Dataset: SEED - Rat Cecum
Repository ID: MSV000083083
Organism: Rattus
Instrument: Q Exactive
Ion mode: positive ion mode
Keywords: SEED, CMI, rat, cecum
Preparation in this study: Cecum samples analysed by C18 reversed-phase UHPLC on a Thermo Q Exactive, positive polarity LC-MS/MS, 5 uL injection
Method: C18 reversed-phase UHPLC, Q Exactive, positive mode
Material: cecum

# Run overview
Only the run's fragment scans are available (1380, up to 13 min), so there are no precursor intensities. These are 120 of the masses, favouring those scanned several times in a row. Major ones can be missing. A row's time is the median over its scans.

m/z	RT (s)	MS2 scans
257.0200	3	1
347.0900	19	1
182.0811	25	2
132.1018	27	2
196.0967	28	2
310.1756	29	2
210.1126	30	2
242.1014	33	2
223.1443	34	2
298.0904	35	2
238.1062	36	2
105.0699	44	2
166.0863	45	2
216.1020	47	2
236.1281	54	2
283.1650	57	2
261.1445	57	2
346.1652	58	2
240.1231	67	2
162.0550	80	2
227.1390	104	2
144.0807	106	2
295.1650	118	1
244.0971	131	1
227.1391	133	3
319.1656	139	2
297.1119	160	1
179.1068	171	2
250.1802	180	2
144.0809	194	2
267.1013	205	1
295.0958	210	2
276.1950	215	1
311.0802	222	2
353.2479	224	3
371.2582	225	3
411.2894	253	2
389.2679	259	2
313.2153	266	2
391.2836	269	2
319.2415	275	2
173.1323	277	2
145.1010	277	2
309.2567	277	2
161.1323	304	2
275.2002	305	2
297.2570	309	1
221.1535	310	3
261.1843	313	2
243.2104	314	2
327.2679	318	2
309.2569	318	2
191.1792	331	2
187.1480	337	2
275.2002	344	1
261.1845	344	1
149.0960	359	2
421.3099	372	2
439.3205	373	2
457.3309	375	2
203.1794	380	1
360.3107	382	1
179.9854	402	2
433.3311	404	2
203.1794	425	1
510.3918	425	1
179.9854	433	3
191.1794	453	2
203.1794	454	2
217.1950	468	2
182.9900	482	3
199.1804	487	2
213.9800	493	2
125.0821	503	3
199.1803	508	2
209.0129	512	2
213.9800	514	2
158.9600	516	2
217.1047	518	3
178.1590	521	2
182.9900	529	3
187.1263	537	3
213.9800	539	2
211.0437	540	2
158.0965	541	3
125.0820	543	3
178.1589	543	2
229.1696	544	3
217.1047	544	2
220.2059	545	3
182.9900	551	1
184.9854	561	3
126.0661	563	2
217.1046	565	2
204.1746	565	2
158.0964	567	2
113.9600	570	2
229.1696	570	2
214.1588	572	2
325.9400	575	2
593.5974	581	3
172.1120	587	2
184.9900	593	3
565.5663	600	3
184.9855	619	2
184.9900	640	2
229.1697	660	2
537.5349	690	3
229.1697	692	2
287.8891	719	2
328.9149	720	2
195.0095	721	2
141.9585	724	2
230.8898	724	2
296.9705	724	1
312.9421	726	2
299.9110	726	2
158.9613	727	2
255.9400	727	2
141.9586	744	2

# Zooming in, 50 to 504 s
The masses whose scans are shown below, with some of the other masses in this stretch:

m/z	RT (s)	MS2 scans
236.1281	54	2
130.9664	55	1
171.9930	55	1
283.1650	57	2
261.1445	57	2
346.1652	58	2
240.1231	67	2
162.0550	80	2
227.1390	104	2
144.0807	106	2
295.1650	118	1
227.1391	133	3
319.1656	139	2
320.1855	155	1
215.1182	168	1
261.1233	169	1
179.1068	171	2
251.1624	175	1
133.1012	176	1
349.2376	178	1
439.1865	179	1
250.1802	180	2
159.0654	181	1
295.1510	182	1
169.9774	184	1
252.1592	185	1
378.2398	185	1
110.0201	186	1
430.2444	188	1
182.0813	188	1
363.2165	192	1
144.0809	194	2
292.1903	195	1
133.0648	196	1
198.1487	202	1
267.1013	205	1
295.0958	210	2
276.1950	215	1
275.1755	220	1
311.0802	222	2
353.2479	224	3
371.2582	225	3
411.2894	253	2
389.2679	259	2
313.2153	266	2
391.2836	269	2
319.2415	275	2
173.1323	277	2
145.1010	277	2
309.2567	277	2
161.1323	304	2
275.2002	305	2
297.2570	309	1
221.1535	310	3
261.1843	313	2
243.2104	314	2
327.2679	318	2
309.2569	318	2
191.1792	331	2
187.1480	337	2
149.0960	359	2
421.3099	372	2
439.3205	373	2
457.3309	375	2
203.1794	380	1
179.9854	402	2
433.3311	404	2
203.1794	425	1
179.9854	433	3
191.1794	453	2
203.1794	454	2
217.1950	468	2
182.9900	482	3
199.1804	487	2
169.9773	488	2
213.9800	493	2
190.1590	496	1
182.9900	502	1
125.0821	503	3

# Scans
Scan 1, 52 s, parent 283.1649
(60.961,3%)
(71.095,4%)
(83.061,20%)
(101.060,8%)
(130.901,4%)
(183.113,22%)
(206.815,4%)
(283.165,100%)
Tentative composition C14H23N2O4+. Another ion of the same compound would help confirm this. Estimated probability 0.86.
Annotated peaks: 283.165: C14H23N2O4+ (precursor) | 183.113: C9H15N2O2+ | 101.060: C5H9O2+ | 83.061: C4H7N2+

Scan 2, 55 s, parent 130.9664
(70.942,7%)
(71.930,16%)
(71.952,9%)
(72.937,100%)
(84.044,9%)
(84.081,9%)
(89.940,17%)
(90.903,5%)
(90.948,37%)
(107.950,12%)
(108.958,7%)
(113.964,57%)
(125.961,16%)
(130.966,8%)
Reads as inorganic or metal-containing ion. Estimated probability 0.80.

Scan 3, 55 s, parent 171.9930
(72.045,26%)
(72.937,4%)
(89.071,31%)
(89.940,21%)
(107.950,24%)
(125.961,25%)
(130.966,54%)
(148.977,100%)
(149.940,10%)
Reads as inorganic or metal-containing ion. Estimated probability 0.80.

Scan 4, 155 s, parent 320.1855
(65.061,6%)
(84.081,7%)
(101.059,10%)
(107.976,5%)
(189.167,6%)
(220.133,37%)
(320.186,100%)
Composition C18H26NO4+; not identified further. Estimated probability 0.96.
Annotated peaks: 320.186: C18H26NO4+ (precursor) | 220.133: C13H18NO2+ | 101.059: C5H9O2+ | 84.081: C5H10N+

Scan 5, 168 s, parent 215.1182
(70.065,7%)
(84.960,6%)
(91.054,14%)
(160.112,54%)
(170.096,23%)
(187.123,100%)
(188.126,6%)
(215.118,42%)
Composition C13H15N2O+; not identified further. Estimated probability 0.97.
Annotated peaks: 215.118: C13H15N2O+ (precursor) | 187.123: C12H15N2+ | 170.096: C12H12N+ | 160.112: C11H14N+ | 91.054: C7H7+ | 70.065: C4H8N+

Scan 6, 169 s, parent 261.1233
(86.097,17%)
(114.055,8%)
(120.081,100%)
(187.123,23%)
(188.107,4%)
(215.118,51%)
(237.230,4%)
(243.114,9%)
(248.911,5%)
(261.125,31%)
Ion C14H17N2O3+, likely [M+H]+ of C14H16N2O3; structure open. Estimated probability 0.95. Class: Carboxylic acids and derivatives.
Candidates for C14H16N2O3 [M+H]+, with the chance of each: 48% cyclo(-L-Phe-D-6-Hyp), O=C1C(Cc2ccccc2)N=C(O)C2(O)CCCN12 | 17% 3S-hydroxylcyclo(S-Pro-S-Phe), O=C1NC(Cc2ccccc2)C(=O)N2C(O)CCC12 | 9% cyclo(Phe-4-Hyp), O=C1C(Cc2ccccc2)N=C(O)C2CC(O)CN12 | 26% something else
Annotated peaks: 261.125: C14H17N2O3+ (precursor) | 243.114: C14H15N2O2+ | 215.118: C13H15N2O+ | 188.107: C12H14NO+ | 187.123: C12H15N2+ | 120.081: C8H10N+ | 114.055: C5H8NO2+ | 86.097: C5H12N+

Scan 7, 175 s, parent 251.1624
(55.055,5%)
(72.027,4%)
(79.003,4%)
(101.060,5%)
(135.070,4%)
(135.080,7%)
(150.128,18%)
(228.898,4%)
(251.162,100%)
Low-mass fragments fit 101.060 C5H9O2+, 55.055 C4H7+.

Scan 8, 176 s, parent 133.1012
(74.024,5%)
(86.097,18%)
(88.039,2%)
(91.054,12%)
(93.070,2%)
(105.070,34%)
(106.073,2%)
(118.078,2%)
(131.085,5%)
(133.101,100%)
Neutral losses: C2H4 to 105.070, C3H6 to 91.054. Low-mass fragments fit 131.085 C10H11+, 105.070 C8H9+, 91.054 C7H7+. Possible markers: 91.054 (benzyl or tropylium).

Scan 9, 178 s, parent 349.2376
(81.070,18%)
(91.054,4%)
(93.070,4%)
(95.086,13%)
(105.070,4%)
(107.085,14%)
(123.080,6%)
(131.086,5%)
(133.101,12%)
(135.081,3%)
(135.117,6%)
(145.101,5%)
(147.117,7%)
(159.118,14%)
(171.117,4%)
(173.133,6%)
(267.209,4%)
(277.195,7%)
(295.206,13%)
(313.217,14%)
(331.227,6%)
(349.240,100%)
Neutral losses: H2O to 331.227, 2 H2O to 313.217, 3 H2O to 295.206. Low-mass fragments fit 173.133 C13H17+, 171.117 C13H15+, 147.117 C11H15+, 145.101 C11H13+, 135.117 C10H15+, 133.101 C10H13+, 131.086 C10H11+, 123.080 C8H11O+, 107.085 C8H11+, 105.070 C8H9+, 95.086 C7H11+, 93.070 C7H9+, 91.054 C7H7+, 81.070 C6H9+. Possible markers: 91.054 (benzyl or tropylium).

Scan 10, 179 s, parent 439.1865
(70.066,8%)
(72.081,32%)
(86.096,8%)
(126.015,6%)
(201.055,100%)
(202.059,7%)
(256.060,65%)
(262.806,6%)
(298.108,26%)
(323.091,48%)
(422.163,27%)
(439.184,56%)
Ion C24H27N2O6+, likely [M+H]+ of C24H26N2O6; structure open. Estimated probability 0.85.
Annotated peaks: 439.184: C24H27N2O6+ (precursor) | 323.091: C19H15O5+ | 298.108: C17H16NO4+ | 256.060: C14H10NO4+ | 201.055: C12H9O3+ | 86.096: C5H12N+ | 72.081: C4H10N+ | 70.066: C4H8N+

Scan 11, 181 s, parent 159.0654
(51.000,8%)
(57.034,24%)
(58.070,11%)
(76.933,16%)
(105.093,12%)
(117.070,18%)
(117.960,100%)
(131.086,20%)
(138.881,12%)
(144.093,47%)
Tentative composition C7H11O4+. A better scan would help confirm this.

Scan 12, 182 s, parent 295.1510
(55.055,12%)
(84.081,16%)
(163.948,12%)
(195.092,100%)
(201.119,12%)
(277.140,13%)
Neutral losses: H2O to 277.140. Low-mass fragments fit 84.081 C5H10N+, 55.055 C4H7+. Possible markers: 84.081 (lysine or pipecolate immonium).

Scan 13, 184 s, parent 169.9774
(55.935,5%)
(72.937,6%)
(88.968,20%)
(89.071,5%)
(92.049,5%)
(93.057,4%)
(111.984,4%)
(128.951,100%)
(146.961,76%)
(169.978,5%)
Reads as inorganic or metal-containing ion. Estimated probability 0.80.

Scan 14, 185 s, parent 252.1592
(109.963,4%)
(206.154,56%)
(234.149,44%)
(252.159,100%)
Ion C14H22NO3+, likely [M+H]+ of C14H21NO3; structure open. Estimated probability 0.75.
Candidates for C14H21NO3 [M+H]+, with the chance of each: 5% CCN1C(=O)C2C3CC4C(OC1(C(C)C)C42)C3O | 3% O=C(O)C1C2CCC(CC2)C1C(=O)N1CCCC1 | 3% CCCCN1CCC2C=CCC(C(=O)O)C2C1=O | 89% something else
Annotated peaks: 252.159: C14H22NO3+ (precursor) | 234.149: C14H20NO2+ | 206.154: C13H20NO+

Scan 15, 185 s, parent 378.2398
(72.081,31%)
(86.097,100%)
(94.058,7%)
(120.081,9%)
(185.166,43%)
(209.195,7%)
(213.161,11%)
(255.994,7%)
Ion C20H32N3O4+, likely [M+H]+ of C20H31N3O4; structure open. Estimated probability 0.98. Class: Polypeptides.
Candidates for C20H31N3O4 [M+H]+, with the chance of each: 44% Ile-Val-Phe, CCC(C)C(N)C(=O)NC(C(=O)NC(Cc1ccccc1)C(=O)O)C(C)C | 4% Leu-Val-Phe, CC(C)CC(N)C(=O)NC(C(=O)NC(Cc1ccccc1)C(=O)O)C(C)C | 3% Val-Ile-Phe, CCC(C)C(NC(=O)C(N)C(C)C)C(=O)NC(Cc1ccccc1)C(=O)O | 49% something else
Annotated peaks: 120.081: C8H10N+ | 86.097: C5H12N+ | 72.081: C4H10N+

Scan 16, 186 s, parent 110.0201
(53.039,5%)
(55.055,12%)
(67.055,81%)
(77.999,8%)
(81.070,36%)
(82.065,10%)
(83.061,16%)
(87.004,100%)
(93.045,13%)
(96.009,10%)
Reads as inorganic or metal-containing ion. A better scan would help confirm this. Estimated probability 0.90.

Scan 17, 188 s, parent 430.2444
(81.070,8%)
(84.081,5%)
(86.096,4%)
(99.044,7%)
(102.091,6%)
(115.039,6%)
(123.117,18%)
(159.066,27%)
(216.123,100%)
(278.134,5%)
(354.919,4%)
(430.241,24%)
Likely COC(=O)CCC(=O)OCCN1C(C)(C)CC(OC(=O)CCC(=O)OC)CC1(C)C (C21H35NO8, [M+H]+). Estimated probability 0.76. Class: Carboxylic acids and derivatives.
Candidates for C21H35NO8 [M+H]+, with the chance of each: 76% COC(=O)CCC(=O)OCCN1C(C)(C)CC(OC(=O)CCC(=O)OC)CC1(C)C | 24% something else
Annotated peaks: 430.241: C21H36NO8+ (precursor) | 216.123: C10H18NO4+ | 159.066: C7H11O4+ (piece *CCOC(=O)CCC(=O)OC) | 123.117: C9H15+ | 115.039: C5H7O3+ (piece *C(=O)CCC(=O)OC) | 102.091: C5H12NO+ | 99.044: C5H7O2+ | 86.096: C5H12N+ | 84.081: C5H10N+ tetrahydropyridinium (piperidine type) | 81.070: C6H9+

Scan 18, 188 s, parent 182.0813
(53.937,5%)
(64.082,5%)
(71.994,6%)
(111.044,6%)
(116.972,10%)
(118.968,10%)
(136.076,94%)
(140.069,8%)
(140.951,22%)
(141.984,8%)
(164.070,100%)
Ion C9H12NO3+, likely [M+H]+ of C9H11NO3; structure open. Estimated probability 0.87.
Candidates for C9H11NO3 [M+H]+, with the chance of each: 13% Tyrosine, NC(Cc1ccc(O)cc1)C(=O)O | 87% something else
Annotated peaks: 164.070: C9H10NO2+ | 136.076: C8H10NO+ | 111.044: C6H7O2+

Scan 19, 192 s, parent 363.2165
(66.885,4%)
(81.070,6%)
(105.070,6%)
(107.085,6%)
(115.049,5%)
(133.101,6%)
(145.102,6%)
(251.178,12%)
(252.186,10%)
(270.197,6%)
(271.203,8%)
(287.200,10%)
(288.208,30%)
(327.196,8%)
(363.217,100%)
Tentative composition C21H31O5+. Estimated probability 0.82.
Candidates for C21H30O5 [M+H]+, with the chance of each: 29% 17,21-dihydroxy-5beta-pregnane-3,11,20-trione, CC12CCC(=O)CC1CCC1C2C(=O)CC2(C)C1CCC2(O)C(=O)CO | 8% CC12CCC3C(CCC4=CC(=O)CCC43C(O)CC(=O)O)C1CCC2O | 6% 5beta-Dihydroaldosterone, CC12CCC(=O)CC1CCC1C2C(O)CC2(C=O)C(C(=O)CO)CCC12 | 57% something else
Annotated peaks: 363.217: C21H31O5+ (precursor) | 327.196: C21H27O3+ | 288.208: C19H28O2+• | 287.200: C19H27O2+ | 270.197: C19H26O+• | 145.102: C11H13+ | 133.101: C10H13+ | 107.085: C8H11+ | 105.070: C8H9+ | 81.070: C6H9+

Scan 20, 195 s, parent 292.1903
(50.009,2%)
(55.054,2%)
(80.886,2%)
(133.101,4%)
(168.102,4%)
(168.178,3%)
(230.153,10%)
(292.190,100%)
Ion C17H26NO3+, likely [M+H]+ of C17H25NO3; structure open. Estimated probability 0.74.
Annotated peaks: 292.190: C17H26NO3+ (precursor) | 230.153: C15H20NO+ | 168.102: C9H14NO2+ | 133.101: C10H13+ | 55.054: C4H7+

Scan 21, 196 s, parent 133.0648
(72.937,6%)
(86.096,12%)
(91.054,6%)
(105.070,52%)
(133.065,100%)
Neutral losses: CO to 105.070, C2H2O to 91.054. Low-mass fragments fit 105.070 C8H9+, 91.054 C7H7+, 86.096 C5H12N+. Possible markers: 86.096 (leucine or isoleucine immonium).

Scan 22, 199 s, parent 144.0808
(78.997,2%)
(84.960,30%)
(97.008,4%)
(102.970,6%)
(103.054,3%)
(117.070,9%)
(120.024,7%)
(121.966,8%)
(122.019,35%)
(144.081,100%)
Composition C10H10N+; not identified further. Possibly formed in the source.

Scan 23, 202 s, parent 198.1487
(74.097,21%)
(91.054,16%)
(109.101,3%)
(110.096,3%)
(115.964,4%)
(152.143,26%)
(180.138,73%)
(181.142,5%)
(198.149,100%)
Composition C11H20NO2+; not identified further. Estimated probability 0.99.
Annotated peaks: 198.149: C11H20NO2+ (precursor) | 180.138: C11H18NO+ | 152.143: C10H18N+ | 110.096: C7H12N+ | 109.101: C8H13+ | 91.054: C7H7+ | 74.097: C4H12N+

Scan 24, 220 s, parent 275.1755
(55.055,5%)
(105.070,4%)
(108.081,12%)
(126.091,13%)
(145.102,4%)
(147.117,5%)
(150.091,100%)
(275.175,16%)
Tentative composition C16H23N2O2+. Estimated probability 0.73.
Annotated peaks: 275.175: C16H23N2O2+ (precursor) | 150.091: C9H12NO+ | 147.117: C11H15+ | 145.102: C11H13+ | 126.091: C7H12NO+ | 108.081: C7H10N+ | 105.070: C8H9+ | 55.055: C4H7+

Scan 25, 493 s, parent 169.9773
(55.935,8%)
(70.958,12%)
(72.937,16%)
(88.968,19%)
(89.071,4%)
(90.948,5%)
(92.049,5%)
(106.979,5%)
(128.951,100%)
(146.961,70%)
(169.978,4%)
Reads as inorganic or metal-containing ion. Estimated probability 0.80.

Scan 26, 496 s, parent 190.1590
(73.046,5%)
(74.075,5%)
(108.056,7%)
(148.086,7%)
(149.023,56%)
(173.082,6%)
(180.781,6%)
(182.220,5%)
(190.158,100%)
Composition C13H20N+; not identified further. A better scan would help confirm this.

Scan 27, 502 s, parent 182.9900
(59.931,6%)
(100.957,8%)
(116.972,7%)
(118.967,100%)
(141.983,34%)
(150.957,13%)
Reads as inorganic or metal-containing ion. Estimated probability 0.80.

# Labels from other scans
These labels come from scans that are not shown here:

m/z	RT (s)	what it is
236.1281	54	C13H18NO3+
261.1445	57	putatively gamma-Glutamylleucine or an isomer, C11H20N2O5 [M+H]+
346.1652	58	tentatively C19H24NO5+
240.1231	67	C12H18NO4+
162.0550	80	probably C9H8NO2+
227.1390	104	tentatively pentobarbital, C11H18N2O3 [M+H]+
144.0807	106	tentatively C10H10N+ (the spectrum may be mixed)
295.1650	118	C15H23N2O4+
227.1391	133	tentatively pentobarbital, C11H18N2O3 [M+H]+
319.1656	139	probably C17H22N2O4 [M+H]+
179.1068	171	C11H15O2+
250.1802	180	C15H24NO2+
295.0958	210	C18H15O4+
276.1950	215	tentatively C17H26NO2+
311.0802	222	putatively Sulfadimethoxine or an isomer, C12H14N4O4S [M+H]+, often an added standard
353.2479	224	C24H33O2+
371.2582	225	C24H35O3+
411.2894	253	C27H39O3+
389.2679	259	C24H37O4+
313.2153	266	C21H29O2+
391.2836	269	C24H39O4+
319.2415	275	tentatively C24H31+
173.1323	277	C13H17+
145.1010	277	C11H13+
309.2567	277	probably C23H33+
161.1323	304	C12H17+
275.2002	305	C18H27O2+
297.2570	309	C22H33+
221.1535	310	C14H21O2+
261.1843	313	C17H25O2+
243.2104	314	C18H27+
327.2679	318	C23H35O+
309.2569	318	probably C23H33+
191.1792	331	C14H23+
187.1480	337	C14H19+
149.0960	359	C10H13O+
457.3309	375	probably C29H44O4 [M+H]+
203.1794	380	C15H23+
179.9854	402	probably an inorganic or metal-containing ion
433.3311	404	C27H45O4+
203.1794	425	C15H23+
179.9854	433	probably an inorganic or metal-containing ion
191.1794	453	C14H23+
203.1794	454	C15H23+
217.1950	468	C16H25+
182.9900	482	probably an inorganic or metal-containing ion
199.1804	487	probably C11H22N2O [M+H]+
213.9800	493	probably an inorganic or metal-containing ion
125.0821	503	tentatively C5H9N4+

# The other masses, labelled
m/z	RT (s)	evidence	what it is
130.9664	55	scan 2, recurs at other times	probably an inorganic or metal-containing ion (perhaps background, or a peak's tail)
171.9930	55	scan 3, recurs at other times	probably an inorganic or metal-containing ion (perhaps background, or a peak's tail)
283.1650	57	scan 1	tentatively C14H23N2O4+
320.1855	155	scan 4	C18H26NO4+
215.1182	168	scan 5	C13H15N2O+
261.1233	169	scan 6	probably C14H16N2O3 [M+H]+
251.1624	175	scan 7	unlabelled
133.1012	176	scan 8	unlabelled
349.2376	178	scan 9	unlabelled
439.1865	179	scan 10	probably C24H26N2O6 [M+H]+
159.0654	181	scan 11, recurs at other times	tentatively C7H11O4+ (perhaps background, or a peak's tail)
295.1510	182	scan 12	unlabelled
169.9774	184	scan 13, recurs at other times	probably an inorganic or metal-containing ion (perhaps background, or a peak's tail)
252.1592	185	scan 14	probably C14H21NO3 [M+H]+
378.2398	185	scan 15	probably C20H31N3O4 [M+H]+
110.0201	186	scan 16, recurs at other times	probably an inorganic or metal-containing ion (perhaps background, or a peak's tail)
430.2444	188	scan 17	likely COC(=O)CCC(=O)OCCN1C(C)(C)CC(OC(=O)CCC(=O)OC)CC1(C)C, C21H35NO8 [M+H]+, usually a lab contaminant
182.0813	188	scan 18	probably C9H11NO3 [M+H]+
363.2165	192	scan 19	tentatively C21H31O5+
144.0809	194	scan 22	probably C10H10N+
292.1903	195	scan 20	probably C17H25NO3 [M+H]+
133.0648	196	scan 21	unlabelled
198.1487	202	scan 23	C11H20NO2+
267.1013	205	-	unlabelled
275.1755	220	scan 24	tentatively C16H23N2O2+
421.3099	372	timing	probably [M+H-2H2O]+ of the molecule that gives 457.3309 (C29H44O4)
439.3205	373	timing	probably [M+H-H2O]+ of the molecule that gives 457.3309 (C29H44O4)
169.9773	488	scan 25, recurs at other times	probably an inorganic or metal-containing ion (perhaps background, or a peak's tail)
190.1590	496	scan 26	probably C13H20N+
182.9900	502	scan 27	probably an inorganic or metal-containing ion

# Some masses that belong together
- At 375 s, 3 masses probably come from one molecule, C29H44O4: 457.3309 [M+H]+, 439.3205 [M+H-H2O]+ and 421.3099 [M+H-2H2O]+.